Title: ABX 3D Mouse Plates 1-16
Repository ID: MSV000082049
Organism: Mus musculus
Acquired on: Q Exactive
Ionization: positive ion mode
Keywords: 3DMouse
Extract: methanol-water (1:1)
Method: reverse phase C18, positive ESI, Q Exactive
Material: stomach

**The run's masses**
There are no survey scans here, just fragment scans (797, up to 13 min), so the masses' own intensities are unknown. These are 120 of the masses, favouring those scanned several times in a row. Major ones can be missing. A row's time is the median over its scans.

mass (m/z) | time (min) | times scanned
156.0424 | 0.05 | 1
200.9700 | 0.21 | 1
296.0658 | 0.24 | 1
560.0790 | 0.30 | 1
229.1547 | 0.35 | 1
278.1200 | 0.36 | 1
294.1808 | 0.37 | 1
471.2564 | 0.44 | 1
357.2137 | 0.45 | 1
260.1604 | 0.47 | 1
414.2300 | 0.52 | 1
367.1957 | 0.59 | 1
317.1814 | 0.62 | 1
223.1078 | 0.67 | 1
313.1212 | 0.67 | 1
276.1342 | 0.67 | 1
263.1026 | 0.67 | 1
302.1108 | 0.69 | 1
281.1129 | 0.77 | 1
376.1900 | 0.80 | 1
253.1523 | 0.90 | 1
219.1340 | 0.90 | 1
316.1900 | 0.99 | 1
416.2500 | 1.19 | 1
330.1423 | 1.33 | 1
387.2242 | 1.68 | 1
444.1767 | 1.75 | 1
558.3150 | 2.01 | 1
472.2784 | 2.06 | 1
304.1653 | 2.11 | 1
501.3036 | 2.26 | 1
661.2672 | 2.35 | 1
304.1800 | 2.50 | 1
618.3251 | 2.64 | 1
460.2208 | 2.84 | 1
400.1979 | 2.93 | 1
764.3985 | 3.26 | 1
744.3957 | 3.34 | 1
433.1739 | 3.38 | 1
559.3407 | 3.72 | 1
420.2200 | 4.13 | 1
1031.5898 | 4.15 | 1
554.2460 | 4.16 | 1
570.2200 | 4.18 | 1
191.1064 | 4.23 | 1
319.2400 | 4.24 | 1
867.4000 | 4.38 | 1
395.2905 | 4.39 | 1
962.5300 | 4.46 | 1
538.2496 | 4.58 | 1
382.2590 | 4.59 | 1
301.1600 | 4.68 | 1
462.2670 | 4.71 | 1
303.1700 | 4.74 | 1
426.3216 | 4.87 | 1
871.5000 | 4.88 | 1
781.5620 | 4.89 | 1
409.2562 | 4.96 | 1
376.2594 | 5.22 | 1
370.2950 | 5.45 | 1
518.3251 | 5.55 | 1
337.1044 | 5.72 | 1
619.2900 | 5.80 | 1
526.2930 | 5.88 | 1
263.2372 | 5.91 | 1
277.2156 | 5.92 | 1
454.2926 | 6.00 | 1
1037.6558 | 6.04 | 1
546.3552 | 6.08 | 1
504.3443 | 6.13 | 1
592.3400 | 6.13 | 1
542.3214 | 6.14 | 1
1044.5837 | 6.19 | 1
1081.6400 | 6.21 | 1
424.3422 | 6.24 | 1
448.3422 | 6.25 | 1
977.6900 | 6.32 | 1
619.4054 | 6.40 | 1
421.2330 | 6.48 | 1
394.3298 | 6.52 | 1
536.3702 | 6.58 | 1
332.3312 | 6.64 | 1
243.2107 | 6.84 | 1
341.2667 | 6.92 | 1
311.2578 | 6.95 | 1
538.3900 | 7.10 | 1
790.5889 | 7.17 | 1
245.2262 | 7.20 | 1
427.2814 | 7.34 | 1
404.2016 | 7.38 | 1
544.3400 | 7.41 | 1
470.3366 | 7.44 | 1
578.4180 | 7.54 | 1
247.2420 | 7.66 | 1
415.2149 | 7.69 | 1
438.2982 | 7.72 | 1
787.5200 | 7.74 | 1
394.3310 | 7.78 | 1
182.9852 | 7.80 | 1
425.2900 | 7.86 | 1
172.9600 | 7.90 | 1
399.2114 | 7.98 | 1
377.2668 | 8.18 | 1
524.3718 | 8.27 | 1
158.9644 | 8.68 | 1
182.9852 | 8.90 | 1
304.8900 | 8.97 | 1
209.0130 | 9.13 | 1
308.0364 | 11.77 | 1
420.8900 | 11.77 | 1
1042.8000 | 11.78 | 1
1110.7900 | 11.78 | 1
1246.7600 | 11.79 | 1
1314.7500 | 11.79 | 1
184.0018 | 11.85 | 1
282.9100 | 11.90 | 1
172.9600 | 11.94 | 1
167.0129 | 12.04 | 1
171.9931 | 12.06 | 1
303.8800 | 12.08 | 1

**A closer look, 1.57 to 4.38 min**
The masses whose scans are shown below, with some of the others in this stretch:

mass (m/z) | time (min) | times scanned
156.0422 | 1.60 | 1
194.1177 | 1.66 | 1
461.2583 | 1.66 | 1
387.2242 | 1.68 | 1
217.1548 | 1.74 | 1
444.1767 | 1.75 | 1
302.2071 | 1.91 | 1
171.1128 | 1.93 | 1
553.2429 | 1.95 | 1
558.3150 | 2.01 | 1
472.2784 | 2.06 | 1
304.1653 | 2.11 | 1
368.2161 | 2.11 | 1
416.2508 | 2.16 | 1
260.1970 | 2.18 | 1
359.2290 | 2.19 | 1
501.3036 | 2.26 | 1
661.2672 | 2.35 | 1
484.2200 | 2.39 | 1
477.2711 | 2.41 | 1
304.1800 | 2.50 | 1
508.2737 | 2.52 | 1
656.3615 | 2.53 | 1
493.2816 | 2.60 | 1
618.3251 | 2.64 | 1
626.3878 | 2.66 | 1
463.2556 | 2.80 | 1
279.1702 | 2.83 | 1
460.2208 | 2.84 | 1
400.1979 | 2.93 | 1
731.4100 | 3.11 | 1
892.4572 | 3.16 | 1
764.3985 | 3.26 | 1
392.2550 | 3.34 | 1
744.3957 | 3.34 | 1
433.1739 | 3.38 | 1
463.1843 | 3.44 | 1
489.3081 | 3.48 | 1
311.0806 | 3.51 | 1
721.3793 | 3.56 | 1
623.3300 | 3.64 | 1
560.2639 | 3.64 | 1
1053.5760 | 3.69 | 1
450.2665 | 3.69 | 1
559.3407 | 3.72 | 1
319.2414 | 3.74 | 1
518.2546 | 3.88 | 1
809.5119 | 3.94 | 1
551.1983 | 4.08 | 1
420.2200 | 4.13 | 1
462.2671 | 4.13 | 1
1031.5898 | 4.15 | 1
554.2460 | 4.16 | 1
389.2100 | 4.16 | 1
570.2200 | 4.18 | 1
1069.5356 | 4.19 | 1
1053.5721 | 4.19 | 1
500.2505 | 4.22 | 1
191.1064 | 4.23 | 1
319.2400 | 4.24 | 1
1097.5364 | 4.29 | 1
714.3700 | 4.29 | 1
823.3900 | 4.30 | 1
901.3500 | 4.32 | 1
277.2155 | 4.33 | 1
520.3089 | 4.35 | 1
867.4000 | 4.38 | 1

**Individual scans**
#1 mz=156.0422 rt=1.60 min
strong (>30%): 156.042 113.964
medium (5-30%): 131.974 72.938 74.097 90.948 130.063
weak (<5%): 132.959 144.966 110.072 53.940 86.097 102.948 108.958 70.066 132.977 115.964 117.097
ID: No confident formula. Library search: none.

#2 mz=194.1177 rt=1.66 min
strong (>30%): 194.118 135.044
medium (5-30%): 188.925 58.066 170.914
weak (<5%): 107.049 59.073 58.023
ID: Tentatively (4-carboxyphenyl)methyl-trimethylazanium, C[N+](C)(C)Cc1ccc(C(=O)O)cc1 or a related isomer (C11H16NO2, [M]+). Confidence 0.52. Class: Benzene and substituted derivatives.
Peak assignments:
58.066 = C3H8N+
135.044 = C8H7O2+ (loss of C3H9N)
194.118 = C11H16NO2+ precursor
Ranked candidates for C11H16NO2 [M]+:
43% (4-carboxyphenyl)methyl-trimethylazanium, C[N+](C)(C)Cc1ccc(C(=O)O)cc1
3% (3-carboxyphenyl)methyl-trimethylazanium, C[N+](C)(C)Cc1cccc(C(=O)O)c1
54% something else

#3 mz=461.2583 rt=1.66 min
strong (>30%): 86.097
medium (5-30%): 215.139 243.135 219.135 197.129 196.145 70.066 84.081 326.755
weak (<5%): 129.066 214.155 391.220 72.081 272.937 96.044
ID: Small ions: 86.097 C5H12N+, 84.081 C5H10N+, 70.066 C4H8N+. Possible markers: 86.097 (leucine or isoleucine immonium). No confident formula. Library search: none.

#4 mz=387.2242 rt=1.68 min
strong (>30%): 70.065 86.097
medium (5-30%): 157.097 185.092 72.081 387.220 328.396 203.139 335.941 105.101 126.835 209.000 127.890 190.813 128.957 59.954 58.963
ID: Best ion formula, uncertain: C17H31N4O6+. Confidence 0.82.
Peak assignments:
70.065 = C4H8N+
72.081 = C4H10N+
86.097 = C5H12N+
105.101 = C4H13N2O+
157.097 = C7H13N2O2+
185.092 = C8H13N2O3+
203.139 = C9H19N2O3+
387.220 = C17H31N4O6+ precursor
Ranked candidates for C17H30N4O6 [M+H]+:
8% CC(C)CC(NC(=O)C1CCCN1C(=O)C(N)CO)C(=O)NC(C)C(=O)O
3% CC(C)CC(NC(=O)C(CO)NC(=O)C1CCCN1)C(=O)NC(C)C(=O)O (in silico)
89% something else

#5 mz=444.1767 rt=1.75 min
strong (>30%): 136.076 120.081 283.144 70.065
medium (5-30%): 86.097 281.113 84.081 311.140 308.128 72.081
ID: [M+H]+ of C22H25N3O7; probably Tyr-Phe-Asp, NC(Cc1ccc(O)cc1)C(=O)NC(Cc1ccccc1)C(=O)NC(CC(=O)O)C(=O)O or a near isomer. Confidence 0.72.
Peak assignments:
70.065 = C4H8N+
72.081 = C4H10N+
84.081 = C5H10N+
86.097 = C5H12N+
120.081 = C8H10N+
136.076 = C8H10NO+
281.113 = C13H17N2O5+
283.144 = C17H19N2O2+
308.128 = C19H18NO3+
311.140 = C18H19N2O3+

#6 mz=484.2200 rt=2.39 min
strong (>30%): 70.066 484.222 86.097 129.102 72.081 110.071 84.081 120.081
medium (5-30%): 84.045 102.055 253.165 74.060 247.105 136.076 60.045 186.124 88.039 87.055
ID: Small ions: 136.076 C8H10NO+, 129.102 C6H13N2O+, 120.081 C8H10N+, 110.071 C5H8N3+, 102.055 C4H8NO2+, 88.039 C3H6NO2+, 87.055 C3H7N2O+, 86.097 C5H12N+, 84.081 C5H10N+, 84.045 C4H6NO+, 74.060 C3H8NO+, 72.081 C4H10N+, 70.066 C4H8N+, 60.045 C2H6NO+. Possible markers: 120.081 (phenylalanine immonium), 110.071 (histidine immonium), 86.097 (leucine or isoleucine immonium). No confident formula. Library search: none.

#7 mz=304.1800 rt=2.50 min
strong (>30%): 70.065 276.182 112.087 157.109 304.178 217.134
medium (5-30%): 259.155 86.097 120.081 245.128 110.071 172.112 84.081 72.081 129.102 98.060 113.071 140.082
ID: Small ions: 172.112 C12H14N+, 157.109 C6H13N4O+, 140.082 C6H10N3O+, 129.102 C6H13N2O+, 120.081 C8H10N+, 113.071 C5H9N2O+, 112.087 C5H10N3+, 110.071 C5H8N3+, 98.060 C5H8NO+, 86.097 C5H12N+, 84.081 C5H10N+, 72.081 C4H10N+, 70.065 C4H8N+. Possible markers: 120.081 (phenylalanine immonium), 110.071 (histidine immonium), 86.097 (leucine or isoleucine immonium). No confident formula. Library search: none.

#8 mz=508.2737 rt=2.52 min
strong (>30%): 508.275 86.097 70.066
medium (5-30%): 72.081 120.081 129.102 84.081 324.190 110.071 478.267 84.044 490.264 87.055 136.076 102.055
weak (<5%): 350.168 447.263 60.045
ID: Neutral losses: H2O to 490.264. Small ions: 136.076 C8H10NO+, 129.102 C6H13N2O+, 120.081 C8H10N+, 110.071 C5H8N3+, 102.055 C4H8NO2+, 87.055 C3H7N2O+, 86.097 C5H12N+, 84.081 C5H10N+, 84.044 C4H6NO+, 72.081 C4H10N+, 70.066 C4H8N+, 60.045 C2H6NO+. Possible markers: 136.076 (tyrosine immonium), 120.081 (phenylalanine immonium), 110.071 (histidine immonium). Formula candidates: C28H38N5O2S+, score 0.39. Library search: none.

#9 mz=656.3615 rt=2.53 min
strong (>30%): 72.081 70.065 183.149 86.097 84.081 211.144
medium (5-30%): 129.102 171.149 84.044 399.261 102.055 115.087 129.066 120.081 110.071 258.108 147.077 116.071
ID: Small ions: 171.149 C9H19N2O+, 147.077 C5H11N2O3+, 129.102 C6H13N2O+, 129.066 C5H9N2O2+, 120.081 C8H10N+, 116.071 C5H10NO2+, 115.087 C5H11N2O+, 110.071 C5H8N3+, 102.055 C4H8NO2+, 86.097 C5H12N+, 84.081 C5H10N+, 84.044 C4H6NO+, 72.081 C4H10N+, 70.065 C4H8N+. Possible markers: 86.097 (leucine or isoleucine immonium), 84.081 (lysine or pipecolate immonium), 84.044 (glutamate or glutamine fragment). No confident formula. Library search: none.

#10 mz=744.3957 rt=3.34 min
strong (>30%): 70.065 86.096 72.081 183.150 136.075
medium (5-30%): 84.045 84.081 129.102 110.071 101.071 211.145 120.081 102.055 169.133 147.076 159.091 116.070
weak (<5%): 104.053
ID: Small ions: 129.102 C6H13N2O+, 120.081 C8H10N+, 116.070 C5H10NO2+, 110.071 C5H8N3+, 102.055 C4H8NO2+, 101.071 C4H9N2O+, 86.096 C5H12N+, 84.081 C5H10N+, 84.045 C4H6NO+, 72.081 C4H10N+, 70.065 C4H8N+. Possible markers: 110.071 (histidine immonium), 86.096 (leucine or isoleucine immonium), 84.081 (lysine or pipecolate immonium). No confident formula. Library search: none.

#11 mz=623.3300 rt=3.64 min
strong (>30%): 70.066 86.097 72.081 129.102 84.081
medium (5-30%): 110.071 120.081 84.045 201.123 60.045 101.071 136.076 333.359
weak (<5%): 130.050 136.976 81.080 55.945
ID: Small ions: 136.076 C8H10NO+, 120.081 C8H10N+, 110.071 C5H8N3+, 101.071 C4H9N2O+, 86.097 C5H12N+, 84.081 C5H10N+, 84.045 C4H6NO+, 72.081 C4H10N+, 70.066 C4H8N+, 60.045 C2H6NO+. Possible markers: 120.081 (phenylalanine immonium), 110.071 (histidine immonium), 86.097 (leucine or isoleucine immonium). No confident formula. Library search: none.

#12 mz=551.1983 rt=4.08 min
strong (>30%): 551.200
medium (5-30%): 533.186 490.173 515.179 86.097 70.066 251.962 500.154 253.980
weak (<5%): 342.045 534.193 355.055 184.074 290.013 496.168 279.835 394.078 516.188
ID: Neutral losses: 2 H2O to 515.179. Small ions: 86.097 C5H12N+, 70.066 C4H8N+. Possible markers: 70.066 (proline immonium). No confident formula. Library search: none.

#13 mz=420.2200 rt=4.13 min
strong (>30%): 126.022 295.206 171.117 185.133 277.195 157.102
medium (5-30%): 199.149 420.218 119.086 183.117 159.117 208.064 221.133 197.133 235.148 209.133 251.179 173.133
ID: Formula candidates: C23H34NO4S+, score 0.87. If right, neutral C23H33NO4S, [M+H]+. Under C23H34NO4S+: assigned ions: 295.206 C21H27O+, 277.195 C21H25+, 251.179 C19H23+, 235.148 C18H19+, 221.133 C17H17+, 209.133 C16H17+, 208.064 C7H14NO4S+, 199.149 C15H19+, 197.133 C15H17+, 185.133 C14H17+, 183.117 C14H15+, 173.133 C13H17+, 171.117 C13H15+, 159.117 C12H15+, 157.102 C12H13+, 126.022 C2H8NO3S+, 119.086 C9H11+. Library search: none. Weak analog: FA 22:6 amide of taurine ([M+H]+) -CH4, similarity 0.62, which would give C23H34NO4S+.

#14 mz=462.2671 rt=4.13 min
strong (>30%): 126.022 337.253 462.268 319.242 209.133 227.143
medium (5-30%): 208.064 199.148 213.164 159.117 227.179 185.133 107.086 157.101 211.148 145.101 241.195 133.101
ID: Best ion formula, uncertain: C26H40NO4S+. Confidence 0.64.
Peak assignments:
107.086 = C8H11+
126.022 = C2H8NO3S+
133.101 = C10H13+
145.101 = C11H13+
157.101 = C12H13+
159.117 = C12H15+
185.133 = C14H17+
199.148 = C15H19+
208.064 = C7H14NO4S+
209.133 = C16H17+
211.148 = C16H19+
213.164 = C16H21+
227.143 = C16H19O+
227.179 = C17H23+
241.195 = C18H25+
319.242 = C24H31+
337.253 = C24H33O+
462.268 = C26H40NO4S+ precursor

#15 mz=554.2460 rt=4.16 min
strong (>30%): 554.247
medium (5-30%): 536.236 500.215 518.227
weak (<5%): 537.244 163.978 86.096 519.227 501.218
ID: Neutral losses: H2O to 536.236, 2 H2O to 518.227, 3 H2O to 500.215. Small ions: 86.096 C5H12N+. No confident formula. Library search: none.

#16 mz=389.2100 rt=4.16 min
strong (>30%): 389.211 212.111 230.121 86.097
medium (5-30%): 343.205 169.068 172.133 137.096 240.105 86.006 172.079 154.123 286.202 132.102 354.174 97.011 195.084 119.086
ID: C18H33N2O5S+; most likely C18H32N2O5S as [M+H]+. No structure assigned. Confidence 0.85. Class: Carboxylic acids and derivatives.
Peak assignments:
86.006 = C3H4NS+
86.097 = C5H12N+
97.011 = C5H5S+
119.086 = C9H11+
132.102 = C6H14NO2+
137.096 = C9H13O+
154.123 = C9H16NO+
169.068 = C9H13OS+
172.079 = C8H14NOS+
172.133 = C9H18NO2+
195.084 = C11H15OS+
212.111 = C11H18NOS+
230.121 = C11H20NO2S+
240.105 = C12H18NO2S+
286.202 = C15H28NO4+
343.205 = C17H31N2O3S+ (loss of CH2O2)
354.174 = C18H28NO4S+ (loss of H2O + NH3)
389.211 = C18H33N2O5S+ precursor

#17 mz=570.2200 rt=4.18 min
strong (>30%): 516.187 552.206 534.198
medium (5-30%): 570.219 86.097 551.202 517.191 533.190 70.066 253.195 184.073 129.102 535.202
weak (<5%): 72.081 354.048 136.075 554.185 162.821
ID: Small ions: 129.102 C6H13N2O+, 86.097 C5H12N+, 70.066 C4H8N+. No confident formula. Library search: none.

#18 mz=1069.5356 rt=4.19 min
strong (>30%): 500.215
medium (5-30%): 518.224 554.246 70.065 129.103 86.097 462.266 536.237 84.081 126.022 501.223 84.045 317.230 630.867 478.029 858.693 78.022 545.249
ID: Small ions: 129.103 C6H13N2O+, 86.097 C5H12N+, 84.081 C5H10N+, 84.045 C4H6NO+, 70.065 C4H8N+. No confident formula. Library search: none.

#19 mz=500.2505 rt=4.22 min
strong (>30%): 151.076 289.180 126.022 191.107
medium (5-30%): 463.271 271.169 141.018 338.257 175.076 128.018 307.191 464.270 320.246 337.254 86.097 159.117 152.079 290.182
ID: C24H38NO10+; most likely C24H34O10 as [M+NH4]+. No structure assigned. Confidence 0.71.
Peak assignments:
141.018 = C6H5O4+
151.076 = C9H11O2+
159.117 = C12H15+
175.076 = C11H11O2+
191.107 = C12H15O2+
271.169 = C18H23O2+
289.180 = C18H25O3+
307.191 = C18H27O4+

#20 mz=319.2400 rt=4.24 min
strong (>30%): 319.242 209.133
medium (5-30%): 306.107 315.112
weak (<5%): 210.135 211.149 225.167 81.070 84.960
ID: Best ion formula, uncertain: C16H35N2O2S+. May be an in-source fragment. Confidence 0.70.
Peak assignments:
81.070 = C6H9+
209.133 = C8H21N2O2S+
225.167 = C14H25S+
319.242 = C16H35N2O2S+ precursor

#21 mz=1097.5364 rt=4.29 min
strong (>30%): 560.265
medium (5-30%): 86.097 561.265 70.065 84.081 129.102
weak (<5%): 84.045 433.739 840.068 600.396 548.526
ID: Small ions: 129.102 C6H13N2O+, 86.097 C5H12N+, 84.081 C5H10N+, 70.065 C4H8N+. No confident formula. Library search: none.

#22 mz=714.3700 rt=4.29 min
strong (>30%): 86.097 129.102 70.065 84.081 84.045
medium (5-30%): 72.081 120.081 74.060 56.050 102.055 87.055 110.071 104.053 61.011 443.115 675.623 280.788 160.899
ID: Small ions: 129.102 C6H13N2O+, 120.081 C8H10N+, 110.071 C5H8N3+, 102.055 C4H8NO2+, 87.055 C3H7N2O+, 86.097 C5H12N+, 84.081 C5H10N+, 84.045 C4H6NO+, 74.060 C3H8NO+, 72.081 C4H10N+, 70.065 C4H8N+, 56.050 C3H6N+. Possible markers: 120.081 (phenylalanine immonium), 86.097 (leucine or isoleucine immonium), 84.081 (lysine or pipecolate immonium). No confident formula. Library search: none.

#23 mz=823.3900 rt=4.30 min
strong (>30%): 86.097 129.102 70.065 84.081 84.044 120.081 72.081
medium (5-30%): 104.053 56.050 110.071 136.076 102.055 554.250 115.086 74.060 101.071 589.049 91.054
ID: Small ions: 136.076 C8H10NO+, 120.081 C8H10N+, 115.086 C5H11N2O+, 110.071 C5H8N3+, 102.055 C4H8NO2+, 101.071 C4H9N2O+, 91.054 C7H7+, 86.097 C5H12N+, 84.081 C5H10N+, 84.044 C4H6NO+, 74.060 C3H8NO+, 72.081 C4H10N+, 70.065 C4H8N+, 56.050 C3H6N+. Possible markers: 120.081 (phenylalanine immonium), 86.097 (leucine or isoleucine immonium), 84.081 (lysine or pipecolate immonium). No confident formula. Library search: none.

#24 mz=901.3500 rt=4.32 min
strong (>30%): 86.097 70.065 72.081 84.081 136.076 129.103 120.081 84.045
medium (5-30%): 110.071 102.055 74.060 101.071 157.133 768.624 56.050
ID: Small ions: 136.076 C8H10NO+, 129.103 C6H13N2O+, 120.081 C8H10N+, 110.071 C5H8N3+, 102.055 C4H8NO2+, 101.071 C4H9N2O+, 86.097 C5H12N+, 84.081 C5H10N+, 84.045 C4H6NO+, 74.060 C3H8NO+, 72.081 C4H10N+, 70.065 C4H8N+, 56.050 C3H6N+. Possible markers: 136.076 (tyrosine immonium), 120.081 (phenylalanine immonium), 86.097 (leucine or isoleucine immonium). No confident formula. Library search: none.

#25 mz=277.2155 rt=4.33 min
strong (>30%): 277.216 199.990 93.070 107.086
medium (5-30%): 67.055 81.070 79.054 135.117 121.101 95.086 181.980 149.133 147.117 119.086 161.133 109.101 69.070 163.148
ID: Composition C18H29O2+; not identified further. Confidence 1.00. Class: Fatty Acyls.
Peak assignments:
67.055 = C5H7+
69.070 = C5H9+
79.054 = C6H7+
81.070 = C6H9+
93.070 = C7H9+
95.086 = C7H11+
107.086 = C8H11+
109.101 = C8H13+
119.086 = C9H11+
121.101 = C9H13+
135.117 = C10H15+
147.117 = C11H15+
149.133 = C11H17+
161.133 = C12H17+
163.148 = C12H19+
277.216 = C18H29O2+ precursor

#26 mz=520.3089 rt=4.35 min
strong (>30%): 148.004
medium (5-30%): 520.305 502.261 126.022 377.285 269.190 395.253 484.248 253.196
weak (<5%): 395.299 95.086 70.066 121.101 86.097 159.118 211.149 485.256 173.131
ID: Best ion formula, uncertain: C27H47NNaO5S+. A better scan would help confirm this. Confidence 0.66.
Peak assignments:
70.066 = C4H8N+
95.086 = C7H11+
126.022 = C2H8NO3S+
269.190 = C19H25O+
377.285 = C22H42NaOS+
395.299 = C24H43O2S+
520.305 = C27H47NNaO5S+ precursor

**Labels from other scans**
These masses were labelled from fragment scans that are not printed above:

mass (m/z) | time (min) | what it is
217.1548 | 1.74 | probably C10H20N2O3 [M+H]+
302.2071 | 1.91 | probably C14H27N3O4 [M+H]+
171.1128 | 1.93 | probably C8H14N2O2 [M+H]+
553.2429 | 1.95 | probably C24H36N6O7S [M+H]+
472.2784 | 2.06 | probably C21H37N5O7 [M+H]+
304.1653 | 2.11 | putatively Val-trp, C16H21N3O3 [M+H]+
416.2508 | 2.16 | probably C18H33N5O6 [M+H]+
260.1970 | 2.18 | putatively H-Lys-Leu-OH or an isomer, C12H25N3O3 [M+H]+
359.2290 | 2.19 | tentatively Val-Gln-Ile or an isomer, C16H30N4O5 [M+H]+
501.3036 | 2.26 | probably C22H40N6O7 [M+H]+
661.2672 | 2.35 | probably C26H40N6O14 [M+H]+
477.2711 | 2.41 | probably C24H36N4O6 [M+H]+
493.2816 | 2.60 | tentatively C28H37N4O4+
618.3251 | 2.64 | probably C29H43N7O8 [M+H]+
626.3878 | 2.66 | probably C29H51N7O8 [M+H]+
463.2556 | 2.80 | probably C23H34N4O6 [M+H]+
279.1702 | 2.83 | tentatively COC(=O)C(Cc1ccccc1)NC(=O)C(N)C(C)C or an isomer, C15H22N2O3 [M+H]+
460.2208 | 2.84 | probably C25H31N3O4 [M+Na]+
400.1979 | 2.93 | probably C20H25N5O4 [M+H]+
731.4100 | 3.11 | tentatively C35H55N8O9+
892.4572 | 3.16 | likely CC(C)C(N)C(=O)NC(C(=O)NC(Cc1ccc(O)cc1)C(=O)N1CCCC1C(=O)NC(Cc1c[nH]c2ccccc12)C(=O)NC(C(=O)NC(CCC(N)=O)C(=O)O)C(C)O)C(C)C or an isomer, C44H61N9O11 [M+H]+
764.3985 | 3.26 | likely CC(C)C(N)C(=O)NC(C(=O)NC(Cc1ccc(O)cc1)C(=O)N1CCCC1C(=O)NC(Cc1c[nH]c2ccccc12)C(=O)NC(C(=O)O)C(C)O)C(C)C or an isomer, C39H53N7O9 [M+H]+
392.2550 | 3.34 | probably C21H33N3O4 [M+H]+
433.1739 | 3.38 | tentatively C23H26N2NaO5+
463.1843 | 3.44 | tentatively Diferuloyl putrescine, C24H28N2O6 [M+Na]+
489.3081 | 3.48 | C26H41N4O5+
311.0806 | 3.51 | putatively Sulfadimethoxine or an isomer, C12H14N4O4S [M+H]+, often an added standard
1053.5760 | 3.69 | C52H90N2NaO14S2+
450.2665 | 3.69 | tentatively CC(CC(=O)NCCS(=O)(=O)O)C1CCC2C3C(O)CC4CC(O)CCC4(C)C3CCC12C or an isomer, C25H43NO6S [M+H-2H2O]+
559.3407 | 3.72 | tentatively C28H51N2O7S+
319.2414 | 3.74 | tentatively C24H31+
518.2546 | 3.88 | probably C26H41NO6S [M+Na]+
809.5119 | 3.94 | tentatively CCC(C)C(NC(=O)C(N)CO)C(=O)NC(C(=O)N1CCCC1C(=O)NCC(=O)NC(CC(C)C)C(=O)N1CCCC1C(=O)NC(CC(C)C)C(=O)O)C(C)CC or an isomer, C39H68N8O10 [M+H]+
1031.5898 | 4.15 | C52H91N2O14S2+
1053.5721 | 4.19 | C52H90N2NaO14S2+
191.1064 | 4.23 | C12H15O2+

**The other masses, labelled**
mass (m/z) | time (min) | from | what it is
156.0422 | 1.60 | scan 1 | no label
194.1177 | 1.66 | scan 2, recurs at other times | tentatively (4-carboxyphenyl)methyl-trimethylazanium or an isomer, C11H16NO2 [M]+, usually a lab contaminant (perhaps background, or a peak's tail)
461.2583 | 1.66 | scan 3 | no label
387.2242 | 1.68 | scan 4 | tentatively C17H31N4O6+
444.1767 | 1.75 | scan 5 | likely Tyr-Phe-Asp or an isomer, C22H25N3O7 [M+H]+
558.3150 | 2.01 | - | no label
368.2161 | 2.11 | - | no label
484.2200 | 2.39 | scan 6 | no label
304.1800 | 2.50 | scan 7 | no label
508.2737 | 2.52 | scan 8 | no label
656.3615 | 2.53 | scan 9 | no label
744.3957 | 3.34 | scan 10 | no label
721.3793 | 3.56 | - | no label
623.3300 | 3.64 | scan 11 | no label
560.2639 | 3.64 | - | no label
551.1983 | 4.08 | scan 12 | no label
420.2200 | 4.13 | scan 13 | no label
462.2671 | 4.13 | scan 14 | tentatively C26H40NO4S+
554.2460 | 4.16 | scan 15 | no label
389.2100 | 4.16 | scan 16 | probably C18H32N2O5S [M+H]+
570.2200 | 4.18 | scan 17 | no label
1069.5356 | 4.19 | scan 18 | no label
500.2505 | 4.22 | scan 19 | probably C24H34O10 [M+NH4]+
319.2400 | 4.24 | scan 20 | tentatively C16H35N2O2S+
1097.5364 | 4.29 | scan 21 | no label
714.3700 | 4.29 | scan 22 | no label
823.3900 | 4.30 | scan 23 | no label
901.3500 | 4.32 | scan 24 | no label
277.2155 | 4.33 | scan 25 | C18H29O2+
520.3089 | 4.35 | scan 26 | tentatively C27H47NNaO5S+
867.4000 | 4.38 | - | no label